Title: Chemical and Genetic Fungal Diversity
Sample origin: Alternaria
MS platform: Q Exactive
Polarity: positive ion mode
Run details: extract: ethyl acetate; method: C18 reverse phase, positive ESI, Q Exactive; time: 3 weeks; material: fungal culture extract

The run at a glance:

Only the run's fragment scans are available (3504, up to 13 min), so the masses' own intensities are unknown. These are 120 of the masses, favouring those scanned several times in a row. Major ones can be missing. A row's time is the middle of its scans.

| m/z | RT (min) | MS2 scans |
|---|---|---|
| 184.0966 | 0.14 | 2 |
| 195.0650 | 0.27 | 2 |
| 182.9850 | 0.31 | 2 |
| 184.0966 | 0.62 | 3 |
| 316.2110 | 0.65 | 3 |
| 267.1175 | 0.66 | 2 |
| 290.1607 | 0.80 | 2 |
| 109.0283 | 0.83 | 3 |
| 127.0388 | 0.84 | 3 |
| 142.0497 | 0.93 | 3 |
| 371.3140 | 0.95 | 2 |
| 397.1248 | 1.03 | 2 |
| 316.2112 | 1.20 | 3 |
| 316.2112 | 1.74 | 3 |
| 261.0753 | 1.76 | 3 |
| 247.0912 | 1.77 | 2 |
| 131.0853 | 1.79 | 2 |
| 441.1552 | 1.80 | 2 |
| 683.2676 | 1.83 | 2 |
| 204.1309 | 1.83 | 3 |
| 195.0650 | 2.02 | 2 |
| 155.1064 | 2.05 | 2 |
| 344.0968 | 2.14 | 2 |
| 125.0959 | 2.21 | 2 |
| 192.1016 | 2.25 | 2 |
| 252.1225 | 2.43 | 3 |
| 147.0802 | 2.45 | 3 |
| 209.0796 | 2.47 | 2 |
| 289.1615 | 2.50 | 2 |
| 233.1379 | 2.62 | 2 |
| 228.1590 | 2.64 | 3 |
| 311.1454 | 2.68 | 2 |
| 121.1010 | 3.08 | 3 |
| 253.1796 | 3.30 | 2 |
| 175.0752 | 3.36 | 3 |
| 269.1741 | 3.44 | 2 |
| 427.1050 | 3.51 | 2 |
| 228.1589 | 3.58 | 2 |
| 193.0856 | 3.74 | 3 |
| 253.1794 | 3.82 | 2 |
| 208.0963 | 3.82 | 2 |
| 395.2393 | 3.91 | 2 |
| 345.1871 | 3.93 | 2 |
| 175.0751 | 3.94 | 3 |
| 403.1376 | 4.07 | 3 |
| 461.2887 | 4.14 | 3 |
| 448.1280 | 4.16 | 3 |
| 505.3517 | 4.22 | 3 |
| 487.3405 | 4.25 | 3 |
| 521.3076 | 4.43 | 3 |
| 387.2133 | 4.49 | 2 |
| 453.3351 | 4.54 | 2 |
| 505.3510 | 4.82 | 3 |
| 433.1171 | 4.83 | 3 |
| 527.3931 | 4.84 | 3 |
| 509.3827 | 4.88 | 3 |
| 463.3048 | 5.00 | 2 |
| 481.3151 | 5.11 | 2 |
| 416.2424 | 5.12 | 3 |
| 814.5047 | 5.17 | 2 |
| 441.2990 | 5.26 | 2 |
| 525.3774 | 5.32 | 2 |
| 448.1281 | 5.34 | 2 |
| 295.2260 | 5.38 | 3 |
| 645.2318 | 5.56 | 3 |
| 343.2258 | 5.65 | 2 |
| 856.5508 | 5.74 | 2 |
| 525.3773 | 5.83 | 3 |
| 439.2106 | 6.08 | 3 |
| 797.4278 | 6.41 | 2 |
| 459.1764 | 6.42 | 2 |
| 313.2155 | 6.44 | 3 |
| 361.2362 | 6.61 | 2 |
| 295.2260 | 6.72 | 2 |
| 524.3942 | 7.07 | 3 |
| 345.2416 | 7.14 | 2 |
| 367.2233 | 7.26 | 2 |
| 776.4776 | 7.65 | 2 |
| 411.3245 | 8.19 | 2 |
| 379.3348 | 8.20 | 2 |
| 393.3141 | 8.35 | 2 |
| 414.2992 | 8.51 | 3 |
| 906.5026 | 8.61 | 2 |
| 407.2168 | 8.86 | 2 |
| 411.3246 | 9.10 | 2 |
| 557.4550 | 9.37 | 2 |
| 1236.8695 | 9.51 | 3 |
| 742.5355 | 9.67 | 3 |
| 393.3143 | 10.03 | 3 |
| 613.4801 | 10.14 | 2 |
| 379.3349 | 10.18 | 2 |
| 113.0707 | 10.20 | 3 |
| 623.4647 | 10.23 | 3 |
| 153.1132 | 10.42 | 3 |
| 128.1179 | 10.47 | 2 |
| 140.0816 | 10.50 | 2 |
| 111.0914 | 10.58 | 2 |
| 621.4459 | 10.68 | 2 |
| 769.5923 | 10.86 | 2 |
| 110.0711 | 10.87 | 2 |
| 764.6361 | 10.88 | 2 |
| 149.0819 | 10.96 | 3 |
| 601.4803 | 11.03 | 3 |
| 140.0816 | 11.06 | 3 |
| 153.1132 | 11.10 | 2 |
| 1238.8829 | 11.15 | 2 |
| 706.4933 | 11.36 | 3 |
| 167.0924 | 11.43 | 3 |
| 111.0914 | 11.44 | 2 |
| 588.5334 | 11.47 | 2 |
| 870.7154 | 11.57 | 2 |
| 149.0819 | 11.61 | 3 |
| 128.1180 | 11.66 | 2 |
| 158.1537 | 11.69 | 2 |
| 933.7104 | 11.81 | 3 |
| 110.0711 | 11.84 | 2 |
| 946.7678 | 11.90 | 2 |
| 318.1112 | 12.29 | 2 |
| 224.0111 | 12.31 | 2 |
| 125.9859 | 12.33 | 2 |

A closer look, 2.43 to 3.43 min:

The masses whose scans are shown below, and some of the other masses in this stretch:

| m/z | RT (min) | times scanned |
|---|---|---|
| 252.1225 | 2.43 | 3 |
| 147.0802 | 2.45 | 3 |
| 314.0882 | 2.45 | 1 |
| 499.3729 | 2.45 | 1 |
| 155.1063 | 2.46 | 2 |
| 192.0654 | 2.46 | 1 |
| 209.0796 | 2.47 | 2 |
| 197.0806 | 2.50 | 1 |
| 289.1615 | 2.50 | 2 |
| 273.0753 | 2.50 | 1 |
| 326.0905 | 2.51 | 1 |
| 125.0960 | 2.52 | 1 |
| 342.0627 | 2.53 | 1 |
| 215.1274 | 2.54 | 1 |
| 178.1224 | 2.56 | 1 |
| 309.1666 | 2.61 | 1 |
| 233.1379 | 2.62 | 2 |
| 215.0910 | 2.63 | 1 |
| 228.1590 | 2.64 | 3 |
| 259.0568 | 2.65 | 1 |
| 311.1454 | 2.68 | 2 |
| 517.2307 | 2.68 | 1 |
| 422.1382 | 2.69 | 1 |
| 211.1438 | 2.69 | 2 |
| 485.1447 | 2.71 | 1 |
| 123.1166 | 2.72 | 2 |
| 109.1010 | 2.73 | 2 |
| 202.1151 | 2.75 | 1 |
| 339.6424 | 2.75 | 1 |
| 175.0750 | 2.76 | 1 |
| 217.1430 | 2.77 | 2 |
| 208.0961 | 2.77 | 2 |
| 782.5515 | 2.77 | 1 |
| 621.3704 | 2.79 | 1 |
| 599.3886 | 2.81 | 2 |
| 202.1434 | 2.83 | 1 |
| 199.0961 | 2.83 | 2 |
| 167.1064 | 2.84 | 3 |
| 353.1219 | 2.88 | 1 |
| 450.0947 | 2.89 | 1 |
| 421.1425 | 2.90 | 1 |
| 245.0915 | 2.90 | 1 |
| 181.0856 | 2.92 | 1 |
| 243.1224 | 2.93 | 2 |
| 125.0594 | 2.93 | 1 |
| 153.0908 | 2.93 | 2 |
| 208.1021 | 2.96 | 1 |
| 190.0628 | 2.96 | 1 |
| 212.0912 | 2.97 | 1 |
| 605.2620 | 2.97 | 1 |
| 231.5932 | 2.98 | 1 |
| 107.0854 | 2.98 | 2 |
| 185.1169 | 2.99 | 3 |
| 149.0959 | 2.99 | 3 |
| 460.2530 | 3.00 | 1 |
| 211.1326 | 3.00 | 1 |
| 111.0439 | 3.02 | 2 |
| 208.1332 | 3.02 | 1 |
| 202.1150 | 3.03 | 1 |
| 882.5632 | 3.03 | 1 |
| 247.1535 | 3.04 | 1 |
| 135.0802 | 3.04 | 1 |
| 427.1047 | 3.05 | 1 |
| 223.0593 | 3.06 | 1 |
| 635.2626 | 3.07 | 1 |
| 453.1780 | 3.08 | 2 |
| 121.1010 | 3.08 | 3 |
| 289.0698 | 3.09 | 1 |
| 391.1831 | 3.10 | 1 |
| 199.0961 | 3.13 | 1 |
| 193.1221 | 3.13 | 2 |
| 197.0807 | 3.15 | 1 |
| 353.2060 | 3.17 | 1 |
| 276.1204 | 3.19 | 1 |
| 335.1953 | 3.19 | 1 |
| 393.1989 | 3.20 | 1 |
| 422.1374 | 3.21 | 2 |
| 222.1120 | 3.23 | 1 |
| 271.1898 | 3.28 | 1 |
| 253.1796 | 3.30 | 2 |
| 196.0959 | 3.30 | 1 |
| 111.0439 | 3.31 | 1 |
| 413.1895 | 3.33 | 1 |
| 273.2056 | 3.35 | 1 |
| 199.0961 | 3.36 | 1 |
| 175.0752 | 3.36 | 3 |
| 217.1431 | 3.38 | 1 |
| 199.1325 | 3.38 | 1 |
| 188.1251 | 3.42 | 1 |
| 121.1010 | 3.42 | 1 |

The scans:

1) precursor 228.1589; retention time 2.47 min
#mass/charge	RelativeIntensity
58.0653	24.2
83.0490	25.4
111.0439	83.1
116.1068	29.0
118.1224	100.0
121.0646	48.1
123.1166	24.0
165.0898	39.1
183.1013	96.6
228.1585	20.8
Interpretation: Likely formula C12H21NO3 ([M+H]+, ion C12H22NO3+). (p = 0.89).
Peak assignments: 228.1585 = precursor; 183.1013 = C10H15O3+; 165.0898 = C10H13O2+; 123.1166 = C9H15+; 121.0646 = C8H9O+; 118.1224 = C6H16NO+; 116.1068 = C6H14NO+; 111.0439 = C6H7O2+; 83.0490 = C5H7O+; 58.0653 = C3H8N+

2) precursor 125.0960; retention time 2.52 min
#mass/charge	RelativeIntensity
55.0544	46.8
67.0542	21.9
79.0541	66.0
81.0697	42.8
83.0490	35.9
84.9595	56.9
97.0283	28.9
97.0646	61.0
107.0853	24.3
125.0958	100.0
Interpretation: Losses from the precursor: H2O to 107.0853, C2H4 to 97.0646, C3H6 to 83.0490, C2H6O to 79.0541. Low-mass fragments fit 107.0853 C8H11+, 97.0646 C6H9O+, 83.0490 C5H7O+, 81.0697 C6H9+, 79.0541 C6H7+, 67.0542 C5H7+, 55.0544 C4H7+. No confident formula. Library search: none.

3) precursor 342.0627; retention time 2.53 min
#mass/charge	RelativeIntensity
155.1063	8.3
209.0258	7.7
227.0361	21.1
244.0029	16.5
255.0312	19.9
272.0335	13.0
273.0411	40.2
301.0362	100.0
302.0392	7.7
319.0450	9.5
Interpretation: Reads as iron adduct ion (FeC13H20NO6+). (p = 0.64)

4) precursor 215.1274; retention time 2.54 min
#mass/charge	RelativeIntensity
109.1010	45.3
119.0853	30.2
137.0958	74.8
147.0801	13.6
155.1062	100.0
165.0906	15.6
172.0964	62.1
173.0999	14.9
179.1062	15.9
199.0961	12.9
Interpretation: Likely formula C11H18O4 ([M+H]+, ion C11H19O4+). (p = 0.82).
Peak assignments: 199.0961 = C10H15O4+; 179.1062 = C11H15O2+; 165.0906 = C10H13O2+; 155.1062 = C9H15O2+; 147.0801 = C10H11O+; 137.0958 = C9H13O+; 119.0853 = C9H11+; 109.1010 = C8H13+

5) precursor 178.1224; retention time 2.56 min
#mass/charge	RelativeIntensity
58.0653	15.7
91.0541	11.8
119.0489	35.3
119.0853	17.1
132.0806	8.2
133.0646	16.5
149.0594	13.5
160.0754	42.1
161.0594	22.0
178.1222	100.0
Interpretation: The ion is C11H16NO+. (p = 0.96).
Peak assignments: 178.1222 = precursor; 133.0646 = C9H9O+; 132.0806 = C9H10N+; 119.0853 = C9H11+; 119.0489 = C8H7O+; 91.0541 = C7H7+; 58.0653 = C3H8N+
Ranked candidates for C11H16NO [M]+: (2-formylphenyl)methyl-trimethylazanium, C[N+](C)(C)Cc1ccccc1C=O 25%; trimethyl(phenacyl)azanium, C[N+](C)(C)CC(=O)c1ccccc1 4%; (3-formylphenyl)methyl-trimethylazanium, C[N+](C)(C)Cc1cccc(C=O)c1 3%; not listed 68%

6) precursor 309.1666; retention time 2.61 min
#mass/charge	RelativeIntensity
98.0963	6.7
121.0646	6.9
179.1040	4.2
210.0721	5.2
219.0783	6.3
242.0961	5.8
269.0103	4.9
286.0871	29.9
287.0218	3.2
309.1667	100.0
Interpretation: Tentative composition C15H26NaO5+. This spectrum alone may not be enough to confirm it.

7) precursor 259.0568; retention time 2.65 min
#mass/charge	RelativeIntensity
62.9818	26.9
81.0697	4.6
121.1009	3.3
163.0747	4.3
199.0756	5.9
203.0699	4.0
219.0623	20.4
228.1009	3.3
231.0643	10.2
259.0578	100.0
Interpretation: Tentative composition C12H12NaO5+. Another ion of the same compound would help confirm this.

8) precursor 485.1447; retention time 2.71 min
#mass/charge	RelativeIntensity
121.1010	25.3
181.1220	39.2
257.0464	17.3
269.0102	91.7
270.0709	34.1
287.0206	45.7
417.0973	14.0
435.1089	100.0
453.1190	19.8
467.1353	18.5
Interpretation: Losses from the precursor: H2O to 467.1353, CH4O to 453.1190. No confident formula. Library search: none.

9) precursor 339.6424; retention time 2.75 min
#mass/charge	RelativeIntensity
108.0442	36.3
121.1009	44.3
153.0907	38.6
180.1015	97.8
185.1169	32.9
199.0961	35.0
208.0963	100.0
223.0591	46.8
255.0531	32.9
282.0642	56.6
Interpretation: Low-mass fragments fit 108.0442 C6H6NO+. No confident formula. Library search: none.

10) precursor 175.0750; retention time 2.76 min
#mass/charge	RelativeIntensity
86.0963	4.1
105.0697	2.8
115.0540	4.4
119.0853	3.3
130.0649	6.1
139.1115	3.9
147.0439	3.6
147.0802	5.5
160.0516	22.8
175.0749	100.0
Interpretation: Losses from the precursor: CO to 147.0802, C2H4 to 147.0439, C2H4O2 to 115.0540. Low-mass fragments fit 130.0649 C9H8N+, 119.0853 C9H11+, 115.0540 C9H7+, 105.0697 C8H9+, 86.0963 C5H12N+. Commonly read as 130.0649 (indole methylene), 86.0963 (leucine or isoleucine immonium), though other structures fit. No confident formula. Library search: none.

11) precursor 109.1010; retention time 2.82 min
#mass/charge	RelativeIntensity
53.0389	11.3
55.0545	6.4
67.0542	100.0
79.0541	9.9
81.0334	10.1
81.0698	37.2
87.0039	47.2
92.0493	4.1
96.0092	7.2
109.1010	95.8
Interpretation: The ion is C8H13+. (p = 1.00).
Peak assignments: 109.1010 = precursor; 81.0698 = C6H9+; 79.0541 = C6H7+; 67.0542 = C5H7+; 55.0545 = C4H7+; 53.0389 = C4H5+

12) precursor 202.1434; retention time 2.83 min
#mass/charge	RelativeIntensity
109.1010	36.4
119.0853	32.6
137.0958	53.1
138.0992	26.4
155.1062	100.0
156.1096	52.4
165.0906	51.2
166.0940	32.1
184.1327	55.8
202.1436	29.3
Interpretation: The ion is C10H20NO3+. (p = 0.97).
Peak assignments: 202.1436 = precursor; 184.1327 = C10H18NO2+; 155.1062 = C9H15O2+; 137.0958 = C9H13O+; 119.0853 = C9H11+; 109.1010 = C8H13+

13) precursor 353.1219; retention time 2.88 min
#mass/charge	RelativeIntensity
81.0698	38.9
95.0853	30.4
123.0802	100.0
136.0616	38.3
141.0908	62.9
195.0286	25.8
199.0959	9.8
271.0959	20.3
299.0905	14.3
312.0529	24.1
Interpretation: Likely formula C17H20O8 ([M+H]+, ion C17H21O8+). A better scan would help confirm this. (p = 0.85).
Peak assignments: 299.0905 = C17H15O5+; 271.0959 = C16H15O4+; 199.0959 = C10H15O4+; 195.0286 = C9H7O5+; 141.0908 = C8H13O2+; 123.0802 = C8H11O+; 95.0853 = C7H11+; 81.0698 = C6H9+

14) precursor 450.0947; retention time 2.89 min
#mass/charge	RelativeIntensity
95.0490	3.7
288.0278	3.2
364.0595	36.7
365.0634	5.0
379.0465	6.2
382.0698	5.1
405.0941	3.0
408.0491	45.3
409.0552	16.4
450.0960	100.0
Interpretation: Losses from the precursor: C3H6 to 408.0491. Low-mass fragments fit 95.0490 C6H7O+. No confident formula. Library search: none.

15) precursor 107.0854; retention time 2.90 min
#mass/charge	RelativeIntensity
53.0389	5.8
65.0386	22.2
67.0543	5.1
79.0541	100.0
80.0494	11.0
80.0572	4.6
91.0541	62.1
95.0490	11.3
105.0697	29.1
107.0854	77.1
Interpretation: The ion is C8H11+. (p = 1.00).
Peak assignments: 107.0854 = precursor; 91.0541 = C7H7+; 79.0541 = C6H7+; 67.0543 = C5H7+; 65.0386 = C5H5+; 53.0389 = C4H5+

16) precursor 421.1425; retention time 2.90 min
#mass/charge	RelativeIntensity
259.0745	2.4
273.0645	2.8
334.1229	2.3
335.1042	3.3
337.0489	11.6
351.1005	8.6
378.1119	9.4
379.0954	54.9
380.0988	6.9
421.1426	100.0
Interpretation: Losses from the precursor: C3H6 to 379.0954. Tentative formulas, best first: C20H25N2O6S+, score 0.38. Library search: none.

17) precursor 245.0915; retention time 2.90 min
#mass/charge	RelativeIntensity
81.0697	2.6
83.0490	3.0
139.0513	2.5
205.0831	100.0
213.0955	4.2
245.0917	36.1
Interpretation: Tentative composition C13H13N2O3+. A better scan would help confirm this. Some main peaks are unassigned, so the spectrum may be mixed.

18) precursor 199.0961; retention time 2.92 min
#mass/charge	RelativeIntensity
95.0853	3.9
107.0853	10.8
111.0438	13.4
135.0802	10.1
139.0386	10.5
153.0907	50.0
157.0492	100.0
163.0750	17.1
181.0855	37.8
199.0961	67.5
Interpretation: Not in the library, but it fragments like Frequentin (CCCC=CC=CC1CC(O)C(O)C(=O)C1C=O) offset by -54.0470 = -C4H6. That gives C10H14O4 ([M+H]+). The scaffold is a hypothesis.
Peak assignments: 199.0961 = precursor; 181.0855 = C10H13O3+; 163.0750 = C10H11O2+; 157.0492 = C7H9O4+; 153.0907 = C9H13O2+; 139.0386 = C7H7O3+; 135.0802 = C9H11O+; 111.0438 = C6H7O2+; 107.0853 = C8H11+

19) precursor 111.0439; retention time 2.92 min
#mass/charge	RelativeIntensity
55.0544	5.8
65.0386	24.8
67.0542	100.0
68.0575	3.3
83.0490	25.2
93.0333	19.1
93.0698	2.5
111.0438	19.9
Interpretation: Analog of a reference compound (Cc1cc(O)c(C)o1); mass difference -2.0157, -H2. That gives C6H6O2 ([M+H]+). Reads as two fewer hydrogens (one more ring or double bond). The formula is firmer than the structure.
Peak assignments: 111.0438 = precursor; 93.0333 = C6H5O+; 83.0490 = C5H7O+; 67.0542 = C5H7+; 65.0386 = C5H5+; 55.0544 = C4H7+

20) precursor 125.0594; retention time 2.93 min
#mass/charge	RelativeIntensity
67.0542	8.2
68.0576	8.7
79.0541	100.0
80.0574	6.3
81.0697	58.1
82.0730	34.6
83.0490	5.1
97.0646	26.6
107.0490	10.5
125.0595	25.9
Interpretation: The ion is C7H9O2+. (p = 0.99).
Peak assignments: 125.0595 = precursor; 107.0490 = C7H7O+; 97.0646 = C6H9O+; 83.0490 = C5H7O+; 81.0697 = C6H9+; 79.0541 = C6H7+; 67.0542 = C5H7+

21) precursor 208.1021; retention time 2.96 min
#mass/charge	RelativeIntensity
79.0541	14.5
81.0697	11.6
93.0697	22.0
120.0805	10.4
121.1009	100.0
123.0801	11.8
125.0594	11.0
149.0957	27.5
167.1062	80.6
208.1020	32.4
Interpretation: No confident formula. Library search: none.

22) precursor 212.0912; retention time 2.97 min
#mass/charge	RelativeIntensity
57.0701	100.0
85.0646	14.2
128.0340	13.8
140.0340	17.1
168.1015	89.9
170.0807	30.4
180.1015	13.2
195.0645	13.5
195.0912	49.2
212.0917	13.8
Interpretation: The ion is C10H14NO4+. (p = 0.99).
Peak assignments: 212.0917 = precursor; 195.0645 = C10H11O4+; 170.0807 = C8H12NO3+; 168.1015 = C9H14NO2+; 140.0340 = C6H6NO3+; 128.0340 = C5H6NO3+; 85.0646 = C5H9O+; 57.0701 = C4H9+

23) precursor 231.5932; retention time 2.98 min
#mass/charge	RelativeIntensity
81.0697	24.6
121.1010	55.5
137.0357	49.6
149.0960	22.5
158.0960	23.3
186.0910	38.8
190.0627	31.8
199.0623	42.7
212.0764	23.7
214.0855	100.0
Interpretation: No confident formula. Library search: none.

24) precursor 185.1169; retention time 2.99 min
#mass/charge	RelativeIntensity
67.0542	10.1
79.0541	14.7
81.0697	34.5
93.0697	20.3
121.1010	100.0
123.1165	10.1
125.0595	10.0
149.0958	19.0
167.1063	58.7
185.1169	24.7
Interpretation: Likely formula C10H16O3 ([M+H]+, ion C10H17O3+). (p = 0.94).
Peak assignments: 185.1169 = precursor; 167.1063 = C10H15O2+; 149.0958 = C10H13O+; 125.0595 = C7H9O2+; 123.1165 = C9H15+; 93.0697 = C7H9+; 81.0697 = C6H9+; 79.0541 = C6H7+; 67.0542 = C5H7+

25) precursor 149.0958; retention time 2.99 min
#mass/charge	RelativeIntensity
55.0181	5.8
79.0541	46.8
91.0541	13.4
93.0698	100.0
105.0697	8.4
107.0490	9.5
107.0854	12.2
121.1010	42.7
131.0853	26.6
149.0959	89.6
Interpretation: The ion is C10H13O+. (p = 1.00).
Peak assignments: 149.0959 = precursor; 131.0853 = C10H11+; 107.0854 = C8H11+; 107.0490 = C7H7O+; 105.0697 = C8H9+; 93.0698 = C7H9+; 91.0541 = C7H7+; 79.0541 = C6H7+; 55.0181 = C3H3O+

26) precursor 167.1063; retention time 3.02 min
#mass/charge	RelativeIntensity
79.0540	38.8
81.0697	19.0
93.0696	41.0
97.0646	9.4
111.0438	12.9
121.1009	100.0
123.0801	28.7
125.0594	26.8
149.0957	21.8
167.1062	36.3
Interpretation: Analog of FA 9:2; mass difference +12.0000, +C. That gives C10H14O2 ([M+H]+). The scaffold is a hypothesis.
Peak assignments: 167.1062 = precursor; 149.0957 = C10H13O+; 125.0594 = C7H9O2+; 123.0801 = C8H11O+; 111.0438 = C6H7O2+; 97.0646 = C6H9O+; 93.0696 = C7H9+; 81.0697 = C6H9+; 79.0540 = C6H7+

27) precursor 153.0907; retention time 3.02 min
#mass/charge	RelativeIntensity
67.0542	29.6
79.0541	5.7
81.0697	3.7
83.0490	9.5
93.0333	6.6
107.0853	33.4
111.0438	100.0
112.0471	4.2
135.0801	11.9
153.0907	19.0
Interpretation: The ion is C9H13O2+. (p = 0.99).
Peak assignments: 153.0907 = precursor; 135.0801 = C9H11O+; 111.0438 = C6H7O2+; 107.0853 = C8H11+; 93.0333 = C6H5O+; 83.0490 = C5H7O+; 79.0541 = C6H7+; 67.0542 = C5H7+

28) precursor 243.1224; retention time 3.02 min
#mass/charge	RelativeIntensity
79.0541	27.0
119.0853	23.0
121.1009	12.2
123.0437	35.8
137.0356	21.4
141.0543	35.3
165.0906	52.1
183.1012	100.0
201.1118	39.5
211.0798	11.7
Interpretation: The ion is C12H19O5+. (p = 1.00).
Peak assignments: 201.1118 = C10H17O4+; 183.1012 = C10H15O3+; 165.0906 = C10H13O2+; 141.0543 = C7H9O3+; 123.0437 = C7H7O2+; 119.0853 = C9H11+; 79.0541 = C6H7+

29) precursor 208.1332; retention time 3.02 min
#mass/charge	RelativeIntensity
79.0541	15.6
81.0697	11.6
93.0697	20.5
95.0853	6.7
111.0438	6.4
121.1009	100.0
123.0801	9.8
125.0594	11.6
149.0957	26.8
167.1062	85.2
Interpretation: Tentative composition C12H18NO2+. (p = 0.76).
Peak assignments: 167.1062 = C10H15O2+; 149.0957 = C10H13O+; 125.0594 = C7H9O2+; 123.0801 = C8H11O+; 111.0438 = C6H7O2+; 95.0853 = C7H11+; 93.0697 = C7H9+; 81.0697 = C6H9+; 79.0541 = C6H7+

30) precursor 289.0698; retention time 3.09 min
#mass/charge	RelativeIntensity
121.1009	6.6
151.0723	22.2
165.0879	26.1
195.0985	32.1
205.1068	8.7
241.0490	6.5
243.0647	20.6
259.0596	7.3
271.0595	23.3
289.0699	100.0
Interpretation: The ion is C15H13O6+.

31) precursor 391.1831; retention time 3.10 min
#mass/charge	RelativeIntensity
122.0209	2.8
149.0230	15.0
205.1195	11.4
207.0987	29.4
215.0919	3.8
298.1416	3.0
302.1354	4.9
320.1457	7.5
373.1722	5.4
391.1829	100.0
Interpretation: Likely formula C18H28N2O6 ([M+Na]+, ion C18H28N2NaO6+). (p = 0.90).
Peak assignments: 391.1829 = precursor; 373.1722 = C18H26N2NaO5+; 320.1457 = C15H23NNaO5+; 302.1354 = C15H21NNaO4+; 298.1416 = C16H21NNaO3+; 215.0919 = C10H15O5+; 207.0987 = C10H16NaO3+; 205.1195 = C11H18NaO2+; 149.0230 = C8H5O3+; 122.0209 = C4H5NNaO2+

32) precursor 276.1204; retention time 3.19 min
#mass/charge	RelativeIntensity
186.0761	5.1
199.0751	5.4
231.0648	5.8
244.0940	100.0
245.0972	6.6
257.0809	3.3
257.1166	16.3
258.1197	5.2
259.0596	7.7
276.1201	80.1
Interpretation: Tentative composition C13H19NNaO4+. (p = 0.57).
Peak assignments: 276.1201 = precursor; 244.0940 = C12H15NNaO3+; 199.0751 = C13H11O2+; 186.0761 = C8H12NO4+

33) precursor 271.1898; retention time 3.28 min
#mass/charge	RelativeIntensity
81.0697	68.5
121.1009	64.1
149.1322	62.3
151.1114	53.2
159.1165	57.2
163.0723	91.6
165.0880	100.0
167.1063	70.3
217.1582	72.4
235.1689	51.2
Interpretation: Likely formula C15H26O4 ([M+H]+, ion C15H27O4+). (p = 0.84).
Peak assignments: 235.1689 = C15H23O2+; 217.1582 = C15H21O+; 167.1063 = C10H15O2+; 159.1165 = C12H15+; 151.1114 = C10H15O+; 149.1322 = C11H17+; 81.0697 = C6H9+

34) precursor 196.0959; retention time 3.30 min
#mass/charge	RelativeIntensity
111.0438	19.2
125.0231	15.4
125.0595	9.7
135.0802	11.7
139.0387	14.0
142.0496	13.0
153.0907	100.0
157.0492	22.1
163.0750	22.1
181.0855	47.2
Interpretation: Tentative composition C10H14NO3+. (p = 0.86).
Peak assignments: 153.0907 = C9H13O2+; 142.0496 = C6H8NO3+; 139.0387 = C7H7O3+; 135.0802 = C9H11O+; 125.0595 = C7H9O2+; 125.0231 = C6H5O3+; 111.0438 = C6H7O2+

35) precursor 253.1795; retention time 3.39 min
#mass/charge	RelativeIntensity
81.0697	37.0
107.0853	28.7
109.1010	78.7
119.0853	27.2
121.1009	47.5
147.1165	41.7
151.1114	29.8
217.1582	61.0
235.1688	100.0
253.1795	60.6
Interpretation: Comes out with scan 33, and together they fit one molecule, C15H26O4, as [M+H]+ there and [M+H-H2O]+ here. That would make the ion C15H25O3+.
Peak assignments: 253.1795 = precursor; 235.1688 = C15H23O2+; 217.1582 = C15H21O+; 151.1114 = C10H15O+; 147.1165 = C11H15+; 119.0853 = C9H11+; 109.1010 = C8H13+; 107.0853 = C8H11+; 81.0697 = C6H9+

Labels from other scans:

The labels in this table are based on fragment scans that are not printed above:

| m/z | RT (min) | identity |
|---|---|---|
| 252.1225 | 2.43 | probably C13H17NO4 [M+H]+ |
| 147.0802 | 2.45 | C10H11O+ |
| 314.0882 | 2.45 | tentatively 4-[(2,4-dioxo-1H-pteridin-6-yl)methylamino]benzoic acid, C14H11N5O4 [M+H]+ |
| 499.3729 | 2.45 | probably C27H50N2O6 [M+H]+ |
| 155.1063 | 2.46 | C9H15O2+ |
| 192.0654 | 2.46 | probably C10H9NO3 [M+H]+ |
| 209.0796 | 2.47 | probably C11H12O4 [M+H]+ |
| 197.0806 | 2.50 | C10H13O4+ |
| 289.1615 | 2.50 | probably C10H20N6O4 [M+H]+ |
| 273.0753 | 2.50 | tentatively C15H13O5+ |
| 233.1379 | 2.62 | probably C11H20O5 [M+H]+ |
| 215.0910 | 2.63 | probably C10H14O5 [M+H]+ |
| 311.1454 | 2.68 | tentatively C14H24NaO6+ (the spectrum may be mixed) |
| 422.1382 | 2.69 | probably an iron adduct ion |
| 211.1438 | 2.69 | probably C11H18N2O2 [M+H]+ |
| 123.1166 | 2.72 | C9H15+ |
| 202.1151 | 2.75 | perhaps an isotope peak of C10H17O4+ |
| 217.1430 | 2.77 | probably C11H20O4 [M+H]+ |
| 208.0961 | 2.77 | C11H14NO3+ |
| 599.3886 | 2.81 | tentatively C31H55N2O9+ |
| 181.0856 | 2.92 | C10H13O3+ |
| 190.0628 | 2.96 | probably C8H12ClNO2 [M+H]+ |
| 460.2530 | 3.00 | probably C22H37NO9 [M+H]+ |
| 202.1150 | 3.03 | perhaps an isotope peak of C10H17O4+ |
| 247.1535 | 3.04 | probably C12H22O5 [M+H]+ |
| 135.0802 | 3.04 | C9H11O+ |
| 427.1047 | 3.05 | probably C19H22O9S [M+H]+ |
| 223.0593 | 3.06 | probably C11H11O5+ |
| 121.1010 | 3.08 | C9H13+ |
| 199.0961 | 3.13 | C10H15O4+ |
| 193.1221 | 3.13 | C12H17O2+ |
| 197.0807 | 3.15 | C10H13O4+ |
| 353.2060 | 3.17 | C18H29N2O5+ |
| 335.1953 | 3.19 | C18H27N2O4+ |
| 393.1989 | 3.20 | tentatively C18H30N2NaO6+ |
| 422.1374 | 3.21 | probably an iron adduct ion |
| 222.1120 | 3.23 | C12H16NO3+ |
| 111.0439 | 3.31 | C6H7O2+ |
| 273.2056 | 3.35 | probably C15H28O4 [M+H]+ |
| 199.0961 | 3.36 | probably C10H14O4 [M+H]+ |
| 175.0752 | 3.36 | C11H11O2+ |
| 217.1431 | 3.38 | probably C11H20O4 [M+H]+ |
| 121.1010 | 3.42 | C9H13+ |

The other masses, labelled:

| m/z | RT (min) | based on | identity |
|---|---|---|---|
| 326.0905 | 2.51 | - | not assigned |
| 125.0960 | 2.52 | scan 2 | not assigned |
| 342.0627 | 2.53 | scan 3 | probably an iron adduct ion |
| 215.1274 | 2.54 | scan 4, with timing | probably [M+H-H2O]+ of the molecule that gives 233.1379 (C11H20O5) |
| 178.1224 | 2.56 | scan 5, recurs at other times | C11H16NO+ (perhaps background, or a peak's tail) |
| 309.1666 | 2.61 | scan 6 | tentatively C15H26NaO5+ |
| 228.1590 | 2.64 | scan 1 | probably C12H21NO3 [M+H]+ |
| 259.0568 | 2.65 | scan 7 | tentatively C12H12NaO5+ |
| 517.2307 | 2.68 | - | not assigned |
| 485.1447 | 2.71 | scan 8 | not assigned |
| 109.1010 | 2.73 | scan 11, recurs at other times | C8H13+ (perhaps background, or a peak's tail) |
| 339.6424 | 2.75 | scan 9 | not assigned |
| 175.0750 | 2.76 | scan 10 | not assigned |
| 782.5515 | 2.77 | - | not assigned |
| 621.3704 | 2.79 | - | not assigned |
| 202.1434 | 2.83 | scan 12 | C10H20NO3+ |
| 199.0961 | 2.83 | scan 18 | probably C10H14O4 [M+H]+ |
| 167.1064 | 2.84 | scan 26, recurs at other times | probably C10H14O2 [M+H]+ (perhaps background, or a peak's tail) |
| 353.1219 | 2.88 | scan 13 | probably C17H20O8 [M+H]+ |
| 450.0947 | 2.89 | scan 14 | not assigned |
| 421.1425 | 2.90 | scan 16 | not assigned |
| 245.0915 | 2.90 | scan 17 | tentatively C13H13N2O3+ (the spectrum may be mixed) |
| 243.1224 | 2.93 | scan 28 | C12H19O5+ |
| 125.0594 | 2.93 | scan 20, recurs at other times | C7H9O2+ (perhaps background, or a peak's tail) |
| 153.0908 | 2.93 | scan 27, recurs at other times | C9H13O2+ (perhaps background, or a peak's tail) |
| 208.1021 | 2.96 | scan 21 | not assigned |
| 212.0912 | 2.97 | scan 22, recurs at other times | C10H14NO4+ (perhaps background, or a peak's tail) |
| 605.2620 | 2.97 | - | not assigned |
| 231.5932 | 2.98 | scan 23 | not assigned |
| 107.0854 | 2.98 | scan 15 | C8H11+ |
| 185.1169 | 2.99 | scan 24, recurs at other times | probably C10H16O3 [M+H]+ (perhaps background, or a peak's tail) |
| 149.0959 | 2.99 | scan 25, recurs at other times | C10H13O+ (perhaps background, or a peak's tail) |
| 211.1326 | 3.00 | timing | probably [M+H-2H2O]+ of the molecule that gives 247.1535 (C12H22O5) |
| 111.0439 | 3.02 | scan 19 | probably C6H6O2 [M+H]+ |
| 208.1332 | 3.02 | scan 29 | tentatively C12H18NO2+ |
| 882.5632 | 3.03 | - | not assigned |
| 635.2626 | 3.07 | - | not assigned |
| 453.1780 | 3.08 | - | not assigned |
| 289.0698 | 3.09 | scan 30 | probably C15H13O6+ |
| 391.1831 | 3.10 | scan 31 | probably C18H28N2O6 [M+Na]+ |
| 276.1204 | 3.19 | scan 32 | tentatively C13H19NNaO4+ |
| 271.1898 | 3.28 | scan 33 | probably C15H26O4 [M+H]+ |
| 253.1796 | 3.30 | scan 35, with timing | probably [M+H-H2O]+ of the molecule that gives 271.1898 (C15H26O4) |
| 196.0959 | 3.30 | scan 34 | tentatively C10H14NO3+ |
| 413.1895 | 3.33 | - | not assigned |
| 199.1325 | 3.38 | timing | probably [M+H-H2O]+ of the molecule that gives 217.1431 (C11H20O4) |
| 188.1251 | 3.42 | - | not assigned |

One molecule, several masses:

- At 2.62 min, 2 masses probably come from one molecule, C11H20O5: 233.1379 [M+H]+ and 215.1274 [M+H-H2O]+.
- At 3.04 min, 2 masses probably come from one molecule, C12H22O5: 247.1535 [M+H]+ and 211.1326 [M+H-2H2O]+.
- At 3.28 min, 2 masses probably come from one molecule, C15H26O4: 271.1898 [M+H]+ and 253.1796 [M+H-H2O]+.
- At 3.38 min, 2 masses probably come from one molecule, C11H20O4: 217.1431 [M+H]+ and 199.1325 [M+H-H2O]+.